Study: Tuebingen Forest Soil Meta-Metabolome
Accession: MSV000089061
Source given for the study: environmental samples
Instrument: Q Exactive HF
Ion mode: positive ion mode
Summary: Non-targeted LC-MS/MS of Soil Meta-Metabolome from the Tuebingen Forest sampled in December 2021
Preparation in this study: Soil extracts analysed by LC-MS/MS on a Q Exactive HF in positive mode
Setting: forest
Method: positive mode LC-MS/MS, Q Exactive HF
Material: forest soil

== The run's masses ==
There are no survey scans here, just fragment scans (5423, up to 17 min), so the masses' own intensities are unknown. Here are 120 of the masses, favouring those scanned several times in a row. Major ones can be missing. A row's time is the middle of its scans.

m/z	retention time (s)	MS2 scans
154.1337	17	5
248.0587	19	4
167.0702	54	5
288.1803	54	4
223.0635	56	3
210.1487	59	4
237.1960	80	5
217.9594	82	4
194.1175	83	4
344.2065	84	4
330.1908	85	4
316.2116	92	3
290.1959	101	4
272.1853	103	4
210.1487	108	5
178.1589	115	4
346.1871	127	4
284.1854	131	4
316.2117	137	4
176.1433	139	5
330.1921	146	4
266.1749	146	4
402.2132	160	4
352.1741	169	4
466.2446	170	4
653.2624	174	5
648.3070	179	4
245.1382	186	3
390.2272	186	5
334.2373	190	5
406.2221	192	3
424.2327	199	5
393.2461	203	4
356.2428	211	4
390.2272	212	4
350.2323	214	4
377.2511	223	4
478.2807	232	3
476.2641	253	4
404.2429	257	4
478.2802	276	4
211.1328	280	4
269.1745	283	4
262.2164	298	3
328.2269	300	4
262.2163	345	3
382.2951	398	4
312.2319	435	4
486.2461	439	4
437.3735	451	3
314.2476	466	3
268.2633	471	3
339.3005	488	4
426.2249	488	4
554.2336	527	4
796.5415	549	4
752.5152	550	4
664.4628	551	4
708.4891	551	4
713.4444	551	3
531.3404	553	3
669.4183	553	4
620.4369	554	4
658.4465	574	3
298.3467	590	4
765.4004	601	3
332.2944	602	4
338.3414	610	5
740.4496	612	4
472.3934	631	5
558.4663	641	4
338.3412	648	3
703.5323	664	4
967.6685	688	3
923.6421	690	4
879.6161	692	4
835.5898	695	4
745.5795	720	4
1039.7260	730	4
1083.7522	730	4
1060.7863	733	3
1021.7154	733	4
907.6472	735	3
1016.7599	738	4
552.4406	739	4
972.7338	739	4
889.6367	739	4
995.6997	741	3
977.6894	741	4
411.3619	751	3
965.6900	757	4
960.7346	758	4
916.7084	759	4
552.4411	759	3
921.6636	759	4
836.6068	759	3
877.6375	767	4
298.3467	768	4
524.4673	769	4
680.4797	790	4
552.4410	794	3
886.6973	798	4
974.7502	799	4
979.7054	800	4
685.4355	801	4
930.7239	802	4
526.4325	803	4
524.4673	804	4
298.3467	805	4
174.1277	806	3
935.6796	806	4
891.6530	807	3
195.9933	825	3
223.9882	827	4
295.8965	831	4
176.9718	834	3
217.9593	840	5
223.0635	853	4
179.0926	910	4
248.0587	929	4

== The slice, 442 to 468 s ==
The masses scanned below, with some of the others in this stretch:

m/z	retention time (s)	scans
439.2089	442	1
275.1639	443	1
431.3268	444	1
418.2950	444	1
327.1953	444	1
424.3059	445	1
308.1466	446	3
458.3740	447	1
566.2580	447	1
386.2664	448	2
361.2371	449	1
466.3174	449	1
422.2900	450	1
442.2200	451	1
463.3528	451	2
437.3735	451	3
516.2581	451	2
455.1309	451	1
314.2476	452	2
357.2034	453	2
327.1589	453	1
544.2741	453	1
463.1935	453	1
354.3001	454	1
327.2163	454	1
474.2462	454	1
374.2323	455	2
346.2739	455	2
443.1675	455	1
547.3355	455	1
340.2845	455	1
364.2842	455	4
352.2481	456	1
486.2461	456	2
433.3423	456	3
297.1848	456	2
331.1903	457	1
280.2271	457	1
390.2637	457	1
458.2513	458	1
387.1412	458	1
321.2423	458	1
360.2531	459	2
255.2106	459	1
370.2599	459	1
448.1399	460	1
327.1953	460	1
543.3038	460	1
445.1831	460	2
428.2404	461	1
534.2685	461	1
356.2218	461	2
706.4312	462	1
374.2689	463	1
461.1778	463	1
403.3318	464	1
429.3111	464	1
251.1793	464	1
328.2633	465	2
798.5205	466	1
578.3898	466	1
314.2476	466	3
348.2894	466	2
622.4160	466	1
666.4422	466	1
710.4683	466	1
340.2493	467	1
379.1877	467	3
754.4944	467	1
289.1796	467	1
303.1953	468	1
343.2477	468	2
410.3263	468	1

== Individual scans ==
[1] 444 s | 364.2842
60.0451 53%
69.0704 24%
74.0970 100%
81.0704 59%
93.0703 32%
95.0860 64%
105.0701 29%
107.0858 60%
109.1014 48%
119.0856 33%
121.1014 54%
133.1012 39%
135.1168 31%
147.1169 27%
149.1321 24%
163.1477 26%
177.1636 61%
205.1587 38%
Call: Composition C22H38NO3+; not identified further. Confidence 1.00.
Peak formulas, by exact mass: 60.0451 C2H6NO+ | 69.0704 C5H9+ | 74.0970 C4H12N+ | 81.0704 C6H9+ | 93.0703 C7H9+ | 95.0860 C7H11+ | 105.0701 C8H9+ | 107.0858 C8H11+ | 109.1014 C8H13+ | 119.0856 C9H11+ | 149.1321 C11H17+ | 163.1477 C12H19+ | 177.1636 C13H21+ | 205.1587 C14H21O+

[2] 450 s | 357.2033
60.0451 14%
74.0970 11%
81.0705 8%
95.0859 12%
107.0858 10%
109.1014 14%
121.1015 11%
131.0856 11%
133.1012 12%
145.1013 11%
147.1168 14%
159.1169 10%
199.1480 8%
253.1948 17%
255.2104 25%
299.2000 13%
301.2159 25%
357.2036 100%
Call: Ion C20H30NaO4+, likely [M+Na]+ of C20H30O4; structure open. Confidence 0.94.
Peak formulas, by exact mass: 81.0705 C6H9+ | 95.0859 C7H11+ | 107.0858 C8H11+ | 109.1014 C8H13+ | 199.1480 C15H19+ | 253.1948 C19H25+ | 255.2104 C19H27+ | 299.2000 C20H27O2+ | 357.2036 C20H30NaO4+ (precursor)

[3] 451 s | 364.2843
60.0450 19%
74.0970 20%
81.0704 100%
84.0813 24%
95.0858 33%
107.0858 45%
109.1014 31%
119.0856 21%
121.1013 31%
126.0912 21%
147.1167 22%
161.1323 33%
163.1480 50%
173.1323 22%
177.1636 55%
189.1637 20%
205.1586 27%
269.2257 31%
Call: Composition C22H38NO3+; not identified further. Confidence 1.00.
Peak formulas, by exact mass: 60.0450 C2H6NO+ | 74.0970 C4H12N+ | 81.0704 C6H9+ | 84.0813 C5H10N+ | 95.0858 C7H11+ | 107.0858 C8H11+ | 109.1014 C8H13+ | 119.0856 C9H11+ | 126.0912 C7H12NO+ | 161.1323 C12H17+ | 163.1480 C12H19+ | 177.1636 C13H21+ | 189.1637 C14H21+ | 205.1586 C14H21O+

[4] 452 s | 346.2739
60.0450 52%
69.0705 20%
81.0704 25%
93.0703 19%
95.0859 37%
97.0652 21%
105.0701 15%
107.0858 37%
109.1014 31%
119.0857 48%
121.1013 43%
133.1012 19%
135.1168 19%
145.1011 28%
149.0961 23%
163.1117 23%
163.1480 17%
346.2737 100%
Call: Composition C22H36NO2+; not identified further. Confidence 0.99. Likely class: Prenol lipids.
Peak formulas, by exact mass: 60.0450 C2H6NO+ | 69.0705 C5H9+ | 81.0704 C6H9+ | 93.0703 C7H9+ | 95.0859 C7H11+ | 97.0652 C6H9O+ | 105.0701 C8H9+ | 107.0858 C8H11+ | 109.1014 C8H13+ | 119.0857 C9H11+ | 149.0961 C10H13O+ | 163.1117 C11H15O+ | 163.1480 C12H19+ | 346.2737 C22H36NO2+ (precursor)

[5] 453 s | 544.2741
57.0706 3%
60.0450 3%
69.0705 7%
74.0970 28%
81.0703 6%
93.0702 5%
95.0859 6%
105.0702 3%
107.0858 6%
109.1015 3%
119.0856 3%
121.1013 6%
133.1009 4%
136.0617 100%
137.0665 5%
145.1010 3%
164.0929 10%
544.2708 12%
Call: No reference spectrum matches. No confident formula. Low-mass fragments fit 164.0929 C7H10N5+, 107.0858 C8H11+, 95.0859 C7H11+, 81.0703 C6H9+, 74.0970 C4H12N+.

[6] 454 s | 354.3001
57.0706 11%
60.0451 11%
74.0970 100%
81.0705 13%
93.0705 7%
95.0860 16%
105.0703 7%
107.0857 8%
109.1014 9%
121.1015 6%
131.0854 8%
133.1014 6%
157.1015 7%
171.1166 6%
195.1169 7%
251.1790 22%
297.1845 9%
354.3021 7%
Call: Composition C21H40NO3+; not identified further. Confidence 0.99.
Peak formulas, by exact mass: 57.0706 C4H9+ | 81.0705 C6H9+ | 93.0705 C7H9+ | 95.0860 C7H11+ | 105.0703 C8H9+ | 107.0857 C8H11+ | 109.1014 C8H13+ | 354.3021 C21H40NO3+ (precursor)

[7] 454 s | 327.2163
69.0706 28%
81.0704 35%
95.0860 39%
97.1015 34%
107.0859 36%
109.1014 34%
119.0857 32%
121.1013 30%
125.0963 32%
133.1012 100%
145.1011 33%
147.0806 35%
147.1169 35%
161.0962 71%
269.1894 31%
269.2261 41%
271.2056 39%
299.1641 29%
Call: Tentative composition C18H31O5+. Confidence 0.63.
Peak formulas, by exact mass: 69.0706 C5H9+ | 81.0704 C6H9+ | 95.0860 C7H11+ | 97.1015 C7H13+ | 107.0859 C8H11+ | 109.1014 C8H13+ | 119.0857 C9H11+ | 125.0963 C8H13O+ | 147.0806 C10H11O+ | 161.0962 C11H13O+

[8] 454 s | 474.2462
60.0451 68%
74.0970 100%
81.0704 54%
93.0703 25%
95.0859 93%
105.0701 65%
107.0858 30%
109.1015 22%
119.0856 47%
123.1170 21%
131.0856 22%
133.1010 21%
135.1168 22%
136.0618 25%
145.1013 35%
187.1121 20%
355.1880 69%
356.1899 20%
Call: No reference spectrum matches. Ranked ion formulas (unconfirmed): C24H37NNaO7+ 0.12. Low-mass fragments fit 119.0856 C9H11+, 109.1015 C8H13+, 107.0858 C8H11+, 105.0701 C8H9+, 95.0859 C7H11+, 93.0703 C7H9+, 81.0704 C6H9+, 74.0970 C4H12N+.

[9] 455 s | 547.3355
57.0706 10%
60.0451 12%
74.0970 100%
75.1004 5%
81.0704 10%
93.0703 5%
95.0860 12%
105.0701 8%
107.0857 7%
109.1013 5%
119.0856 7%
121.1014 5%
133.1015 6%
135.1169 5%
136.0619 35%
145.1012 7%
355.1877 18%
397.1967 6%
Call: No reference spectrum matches. No confident formula. Low-mass fragments fit 119.0856 C9H11+, 109.1013 C8H13+, 107.0857 C8H11+, 105.0701 C8H9+, 95.0860 C7H11+, 93.0703 C7H9+, 81.0704 C6H9+.

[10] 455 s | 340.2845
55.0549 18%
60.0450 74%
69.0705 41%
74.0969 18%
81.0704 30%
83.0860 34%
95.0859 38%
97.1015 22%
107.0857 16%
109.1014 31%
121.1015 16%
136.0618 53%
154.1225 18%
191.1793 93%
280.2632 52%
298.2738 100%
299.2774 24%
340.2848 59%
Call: Composition C20H38NO3+; not identified further. Confidence 0.98.
Peak formulas, by exact mass: 55.0549 C4H7+ | 60.0450 C2H6NO+ | 69.0705 C5H9+ | 74.0969 C4H12N+ | 81.0704 C6H9+ | 83.0860 C6H11+ | 95.0859 C7H11+ | 97.1015 C7H13+ | 107.0857 C8H11+ | 109.1014 C8H13+ | 154.1225 C9H16NO+ | 191.1793 C14H23+ | 280.2632 C18H34NO+ loss of C2H4O2 | 298.2738 C18H36NO2+ loss of C2H2O | 340.2848 C20H38NO3+ (precursor)

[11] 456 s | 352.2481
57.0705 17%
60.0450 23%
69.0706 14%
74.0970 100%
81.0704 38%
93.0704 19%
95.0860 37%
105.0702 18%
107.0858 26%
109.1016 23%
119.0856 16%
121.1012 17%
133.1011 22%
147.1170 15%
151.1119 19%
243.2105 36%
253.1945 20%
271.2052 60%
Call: Elutes with scan 2, and together they fit one molecule, C20H30O4, as [M+Na]+ there and [M+NH4]+ here. That would make the ion C20H34NO4+.
Peak formulas, by exact mass: 57.0705 C4H9+ | 69.0706 C5H9+ | 81.0704 C6H9+ | 93.0704 C7H9+ | 95.0860 C7H11+ | 105.0702 C8H9+ | 107.0858 C8H11+ | 109.1016 C8H13+ | 119.0856 C9H11+ | 151.1119 C10H15O+ | 243.2105 C18H27+ | 253.1945 C19H25+ | 271.2052 C19H27O+

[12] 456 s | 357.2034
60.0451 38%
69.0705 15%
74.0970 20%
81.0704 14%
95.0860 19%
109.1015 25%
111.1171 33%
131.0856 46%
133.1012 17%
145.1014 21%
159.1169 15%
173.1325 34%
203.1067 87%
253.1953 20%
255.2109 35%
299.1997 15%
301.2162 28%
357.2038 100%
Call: Ion C20H30NaO4+, likely [M+Na]+ of C20H30O4; structure open. Confidence 0.92.
Peak formulas, by exact mass: 69.0705 C5H9+ | 81.0704 C6H9+ | 95.0860 C7H11+ | 109.1015 C8H13+ | 111.1171 C8H15+ | 203.1067 C13H15O2+ | 253.1953 C19H25+ | 255.2109 C19H27+ | 357.2038 C20H30NaO4+ (precursor)

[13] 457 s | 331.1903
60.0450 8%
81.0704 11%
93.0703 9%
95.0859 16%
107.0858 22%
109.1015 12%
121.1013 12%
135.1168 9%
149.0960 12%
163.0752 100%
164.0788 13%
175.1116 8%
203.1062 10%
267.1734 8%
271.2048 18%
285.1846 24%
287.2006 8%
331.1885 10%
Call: Ion C20H27O4+, likely [M+H]+ of C20H26O4; structure open. Confidence 0.86.
Peak formulas, by exact mass: 81.0704 C6H9+ | 93.0703 C7H9+ | 95.0859 C7H11+ | 107.0858 C8H11+ | 109.1015 C8H13+ | 149.0960 C10H13O+ | 163.0752 C10H11O2+ | 175.1116 C12H15O+ | 203.1062 C13H15O2+ | 285.1846 C19H25O2+ loss of CH2O2 | 287.2006 C19H27O2+ loss of CO2 | 331.1885 C20H27O4+ (precursor)

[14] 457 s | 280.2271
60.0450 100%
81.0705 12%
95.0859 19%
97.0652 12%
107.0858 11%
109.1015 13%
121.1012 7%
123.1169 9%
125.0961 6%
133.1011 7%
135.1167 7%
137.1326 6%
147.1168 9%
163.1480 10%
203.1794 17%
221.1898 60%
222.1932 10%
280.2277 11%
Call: Composition C17H30NO2+; not identified further. Confidence 0.99.
Peak formulas, by exact mass: 60.0450 C2H6NO+ | 81.0705 C6H9+ | 95.0859 C7H11+ | 97.0652 C6H9O+ | 107.0858 C8H11+ | 109.1015 C8H13+ | 125.0961 C8H13O+ | 137.1326 C10H17+ | 163.1480 C12H19+ | 203.1794 C15H23+ loss of C2H7NO2 | 221.1898 C15H25O+ loss of C2H5NO | 280.2277 C17H30NO2+ (precursor)

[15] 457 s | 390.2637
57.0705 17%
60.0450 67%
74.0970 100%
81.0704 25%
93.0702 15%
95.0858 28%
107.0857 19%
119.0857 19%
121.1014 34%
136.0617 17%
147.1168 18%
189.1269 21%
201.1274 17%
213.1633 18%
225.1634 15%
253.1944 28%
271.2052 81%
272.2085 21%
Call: Composition C23H36NO4+; not identified further. Confidence 0.99.
Peak formulas, by exact mass: 57.0705 C4H9+ | 81.0704 C6H9+ | 93.0702 C7H9+ | 95.0858 C7H11+ | 107.0857 C8H11+ | 119.0857 C9H11+ | 189.1269 C13H17O+ | 201.1274 C14H17O+ | 213.1633 C16H21+ | 225.1634 C17H21+ | 253.1944 C19H25+ | 271.2052 C19H27O+

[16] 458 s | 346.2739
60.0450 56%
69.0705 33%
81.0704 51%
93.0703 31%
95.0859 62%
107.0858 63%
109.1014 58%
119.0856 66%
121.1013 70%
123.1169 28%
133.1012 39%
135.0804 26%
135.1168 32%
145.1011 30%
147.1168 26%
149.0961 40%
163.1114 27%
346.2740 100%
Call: Composition C22H36NO2+; not identified further. Confidence 0.99. Likely class: Prenol lipids.
Peak formulas, by exact mass: 60.0450 C2H6NO+ | 69.0705 C5H9+ | 81.0704 C6H9+ | 93.0703 C7H9+ | 95.0859 C7H11+ | 107.0858 C8H11+ | 109.1014 C8H13+ | 119.0856 C9H11+ | 135.0804 C9H11O+ | 149.0961 C10H13O+ | 163.1114 C11H15O+ | 346.2740 C22H36NO2+ (precursor)

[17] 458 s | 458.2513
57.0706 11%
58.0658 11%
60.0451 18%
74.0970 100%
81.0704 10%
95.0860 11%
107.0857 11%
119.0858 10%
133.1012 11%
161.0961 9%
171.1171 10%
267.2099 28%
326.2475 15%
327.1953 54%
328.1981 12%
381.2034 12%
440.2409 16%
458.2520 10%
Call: Composition C24H37NNaO6+; not identified further. This ion alone may not settle the call. Confidence 0.91.
Peak formulas, by exact mass: 57.0706 C4H9+ | 58.0658 C3H8N+ | 60.0451 C2H6NO+ | 74.0970 C4H12N+ | 81.0704 C6H9+ | 95.0860 C7H11+ | 107.0857 C8H11+ | 119.0858 C9H11+ | 161.0961 C11H13O+ | 326.2475 C22H32NO+ | 327.1953 C21H27O3+ | 381.2034 C22H30NaO4+ loss of C2H7NO2 | 440.2409 C24H35NNaO5+ loss of H2O | 458.2520 C24H37NNaO6+ (precursor)

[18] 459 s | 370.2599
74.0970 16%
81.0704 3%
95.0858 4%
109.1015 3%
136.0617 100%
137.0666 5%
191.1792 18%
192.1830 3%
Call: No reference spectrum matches. No confident formula.

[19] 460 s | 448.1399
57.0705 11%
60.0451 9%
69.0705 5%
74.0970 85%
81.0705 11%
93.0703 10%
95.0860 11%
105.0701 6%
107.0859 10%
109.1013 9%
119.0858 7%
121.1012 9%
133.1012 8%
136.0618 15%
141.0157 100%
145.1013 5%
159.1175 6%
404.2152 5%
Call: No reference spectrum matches. No confident formula. Low-mass fragments fit 119.0858 C9H11+, 109.1013 C8H13+, 107.0859 C8H11+, 105.0701 C8H9+, 95.0860 C7H11+, 93.0703 C7H9+.

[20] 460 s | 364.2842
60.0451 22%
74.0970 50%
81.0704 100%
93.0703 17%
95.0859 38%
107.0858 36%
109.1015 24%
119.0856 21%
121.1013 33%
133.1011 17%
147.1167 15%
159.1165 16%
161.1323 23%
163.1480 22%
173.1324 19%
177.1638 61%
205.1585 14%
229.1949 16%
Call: Composition C22H38NO3+; not identified further. Confidence 1.00.
Peak formulas, by exact mass: 60.0451 C2H6NO+ | 74.0970 C4H12N+ | 81.0704 C6H9+ | 93.0703 C7H9+ | 95.0859 C7H11+ | 107.0858 C8H11+ | 109.1015 C8H13+ | 119.0856 C9H11+ | 161.1323 C12H17+ | 163.1480 C12H19+ | 177.1638 C13H21+ | 205.1585 C14H21O+ | 229.1949 C17H25+

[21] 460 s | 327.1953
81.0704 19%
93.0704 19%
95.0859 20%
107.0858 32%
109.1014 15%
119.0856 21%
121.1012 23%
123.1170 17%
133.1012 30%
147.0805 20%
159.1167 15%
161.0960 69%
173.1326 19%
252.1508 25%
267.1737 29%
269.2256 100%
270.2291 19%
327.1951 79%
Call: Tentative composition C21H27O3+. Confidence 0.79.
Peak formulas, by exact mass: 81.0704 C6H9+ | 93.0704 C7H9+ | 95.0859 C7H11+ | 107.0858 C8H11+ | 109.1014 C8H13+ | 119.0856 C9H11+ | 147.0805 C10H11O+ | 161.0960 C11H13O+ | 252.1508 C18H20O+• | 267.1737 C19H23O+ loss of C2H4O2 | 327.1951 C21H27O3+ (precursor)

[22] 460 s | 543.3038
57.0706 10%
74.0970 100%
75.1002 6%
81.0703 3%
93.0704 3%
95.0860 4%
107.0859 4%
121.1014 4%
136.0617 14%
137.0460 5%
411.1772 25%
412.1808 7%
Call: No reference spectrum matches. No confident formula. Low-mass fragments fit 74.0970 C4H12N+.

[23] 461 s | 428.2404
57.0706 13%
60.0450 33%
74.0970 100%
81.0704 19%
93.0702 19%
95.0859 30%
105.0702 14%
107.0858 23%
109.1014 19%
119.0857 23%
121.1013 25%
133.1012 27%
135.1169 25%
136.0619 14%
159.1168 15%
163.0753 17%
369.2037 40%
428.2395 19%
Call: Composition C23H35NNaO5+; not identified further. This ion alone may not settle the call. Confidence 0.96.
Peak formulas, by exact mass: 57.0706 C4H9+ | 60.0450 C2H6NO+ | 74.0970 C4H12N+ | 81.0704 C6H9+ | 93.0702 C7H9+ | 95.0859 C7H11+ | 105.0702 C8H9+ | 107.0858 C8H11+ | 109.1014 C8H13+ | 119.0857 C9H11+ | 163.0753 C10H11O2+ | 369.2037 C21H30NaO4+ loss of C2H5NO | 428.2395 C23H35NNaO5+ (precursor)

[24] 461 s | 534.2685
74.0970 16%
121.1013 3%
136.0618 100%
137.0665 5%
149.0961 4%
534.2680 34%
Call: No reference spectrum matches. No confident formula. Low-mass fragments fit 74.0970 C4H12N+.

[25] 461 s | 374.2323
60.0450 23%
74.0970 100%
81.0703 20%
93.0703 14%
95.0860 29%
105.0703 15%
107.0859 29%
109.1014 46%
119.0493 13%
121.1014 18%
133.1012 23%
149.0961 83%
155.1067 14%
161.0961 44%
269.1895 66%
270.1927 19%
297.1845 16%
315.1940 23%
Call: Composition C22H32NO4+; not identified further. Confidence 0.99.
Peak formulas, by exact mass: 60.0450 C2H6NO+ | 74.0970 C4H12N+ | 81.0703 C6H9+ | 93.0703 C7H9+ | 95.0860 C7H11+ | 105.0703 C8H9+ | 107.0859 C8H11+ | 109.1014 C8H13+ | 119.0493 C8H7O+ | 149.0961 C10H13O+ | 155.1067 C9H15O2+ | 161.0961 C11H13O+ | 269.1895 C19H25O+ | 297.1845 C20H25O2+ loss of C2H7NO2

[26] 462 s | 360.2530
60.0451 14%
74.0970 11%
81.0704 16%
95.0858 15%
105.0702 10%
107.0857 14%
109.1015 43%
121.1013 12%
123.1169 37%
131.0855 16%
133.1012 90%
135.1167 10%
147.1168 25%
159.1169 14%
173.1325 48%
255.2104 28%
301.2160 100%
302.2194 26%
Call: Ion C22H34NO3+, likely [M+H]+ of C22H33NO3; structure open. Confidence 0.96. Likely class: Prenol lipids.
Peak formulas, by exact mass: 60.0451 C2H6NO+ | 74.0970 C4H12N+ | 81.0704 C6H9+ | 95.0858 C7H11+ | 105.0702 C8H9+ | 107.0857 C8H11+ | 109.1015 C8H13+ | 255.2104 C19H27+ | 301.2160 C20H29O2+ loss of C2H5NO

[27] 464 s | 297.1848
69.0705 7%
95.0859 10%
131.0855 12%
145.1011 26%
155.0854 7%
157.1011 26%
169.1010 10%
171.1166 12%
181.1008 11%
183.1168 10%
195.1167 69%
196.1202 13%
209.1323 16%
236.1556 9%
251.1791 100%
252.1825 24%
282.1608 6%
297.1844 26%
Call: Composition C20H25O2+; not identified further. Confidence 1.00.
Peak formulas, by exact mass: 69.0705 C5H9+ | 95.0859 C7H11+ | 155.0854 C12H11+ | 169.1010 C13H13+ | 181.1008 C14H13+ | 183.1168 C14H15+ | 195.1167 C15H15+ | 209.1323 C16H17+ loss of C4H8O2 | 251.1791 C19H23+ loss of CH2O2 | 297.1844 C20H25O2+ (precursor)

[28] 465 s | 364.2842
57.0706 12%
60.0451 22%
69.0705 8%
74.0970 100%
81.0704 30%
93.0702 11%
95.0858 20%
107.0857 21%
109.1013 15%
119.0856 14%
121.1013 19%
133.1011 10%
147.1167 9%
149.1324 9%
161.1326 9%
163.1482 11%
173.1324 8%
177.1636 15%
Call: Composition C22H38NO3+; not identified further. Confidence 1.00.
Peak formulas, by exact mass: 57.0706 C4H9+ | 60.0451 C2H6NO+ | 69.0705 C5H9+ | 74.0970 C4H12N+ | 81.0704 C6H9+ | 93.0702 C7H9+ | 95.0858 C7H11+ | 107.0857 C8H11+ | 109.1013 C8H13+ | 119.0856 C9H11+ | 149.1324 C11H17+ | 161.1326 C12H17+ | 163.1482 C12H19+ | 177.1636 C13H21+

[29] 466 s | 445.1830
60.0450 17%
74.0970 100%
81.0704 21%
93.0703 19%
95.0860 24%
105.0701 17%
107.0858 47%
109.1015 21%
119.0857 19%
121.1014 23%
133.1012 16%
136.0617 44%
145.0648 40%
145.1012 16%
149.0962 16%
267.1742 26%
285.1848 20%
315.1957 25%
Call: Ion C22H30NaO8+, likely [M+Na]+ of C22H30O8; structure open. Confidence 0.78.
Peak formulas, by exact mass: 81.0704 C6H9+ | 93.0703 C7H9+ | 95.0860 C7H11+ | 105.0701 C8H9+ | 107.0858 C8H11+ | 109.1015 C8H13+ | 119.0857 C9H11+ | 145.0648 C10H9O+ | 149.0962 C10H13O+ | 267.1742 C19H23O+ | 285.1848 C19H25O2+ | 315.1957 C20H27O3+

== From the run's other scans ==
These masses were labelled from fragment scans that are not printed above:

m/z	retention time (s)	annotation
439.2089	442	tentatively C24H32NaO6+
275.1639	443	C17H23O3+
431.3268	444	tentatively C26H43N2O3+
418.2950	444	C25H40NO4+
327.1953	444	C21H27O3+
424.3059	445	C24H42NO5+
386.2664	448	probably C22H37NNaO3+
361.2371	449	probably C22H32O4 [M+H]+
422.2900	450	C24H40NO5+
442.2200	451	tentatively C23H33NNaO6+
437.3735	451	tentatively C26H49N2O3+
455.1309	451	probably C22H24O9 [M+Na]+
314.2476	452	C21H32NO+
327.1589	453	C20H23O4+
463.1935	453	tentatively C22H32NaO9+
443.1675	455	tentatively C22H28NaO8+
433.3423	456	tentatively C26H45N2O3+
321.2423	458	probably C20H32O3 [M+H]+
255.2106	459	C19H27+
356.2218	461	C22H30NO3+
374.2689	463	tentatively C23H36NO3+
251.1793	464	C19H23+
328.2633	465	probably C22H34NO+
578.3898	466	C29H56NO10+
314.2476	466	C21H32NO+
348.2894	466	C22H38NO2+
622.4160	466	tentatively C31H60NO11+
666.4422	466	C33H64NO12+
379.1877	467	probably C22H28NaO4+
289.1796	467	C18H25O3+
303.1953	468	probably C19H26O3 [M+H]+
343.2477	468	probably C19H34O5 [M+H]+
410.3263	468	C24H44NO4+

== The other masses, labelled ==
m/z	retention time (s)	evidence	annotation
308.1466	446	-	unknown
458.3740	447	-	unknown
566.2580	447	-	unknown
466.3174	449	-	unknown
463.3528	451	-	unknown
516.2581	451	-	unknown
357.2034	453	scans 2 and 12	probably C20H30O4 [M+Na]+
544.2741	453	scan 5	unknown
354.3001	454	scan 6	C21H40NO3+
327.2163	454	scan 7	tentatively C18H31O5+
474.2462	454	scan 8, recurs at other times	unknown (perhaps background, or a peak's tail)
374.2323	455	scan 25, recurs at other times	C22H32NO4+ (perhaps background, or a peak's tail)
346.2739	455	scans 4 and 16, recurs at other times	C22H36NO2+ (perhaps background, or a peak's tail)
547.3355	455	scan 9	unknown
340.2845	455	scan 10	C20H38NO3+
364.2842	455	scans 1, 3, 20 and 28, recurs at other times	C22H38NO3+ (perhaps background, or a peak's tail)
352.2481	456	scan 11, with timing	probably [M+NH4]+ of the molecule that gives 357.2034 (C20H30O4)
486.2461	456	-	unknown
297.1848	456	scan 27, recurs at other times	C20H25O2+ (perhaps background, or a peak's tail)
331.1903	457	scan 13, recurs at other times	probably C20H26O4 [M+H]+ (perhaps background, or a peak's tail)
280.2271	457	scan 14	C17H30NO2+
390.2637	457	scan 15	C23H36NO4+
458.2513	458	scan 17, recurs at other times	probably C24H37NNaO6+ (perhaps background, or a peak's tail)
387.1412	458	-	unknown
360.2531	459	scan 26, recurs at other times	probably C22H33NO3 [M+H]+ (perhaps background, or a peak's tail)
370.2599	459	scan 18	unknown
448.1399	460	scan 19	unknown
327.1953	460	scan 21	tentatively C21H27O3+
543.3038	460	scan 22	unknown
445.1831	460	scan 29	probably C22H30O8 [M+Na]+
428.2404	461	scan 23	probably C23H35NNaO5+
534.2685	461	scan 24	unknown
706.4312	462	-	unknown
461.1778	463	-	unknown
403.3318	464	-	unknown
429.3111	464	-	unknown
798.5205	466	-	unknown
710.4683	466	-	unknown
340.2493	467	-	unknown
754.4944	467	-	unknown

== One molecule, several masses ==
- At 453 s, 2 masses probably come from one molecule, C20H30O4: 357.2034 [M+Na]+ and 352.2481 [M+NH4]+.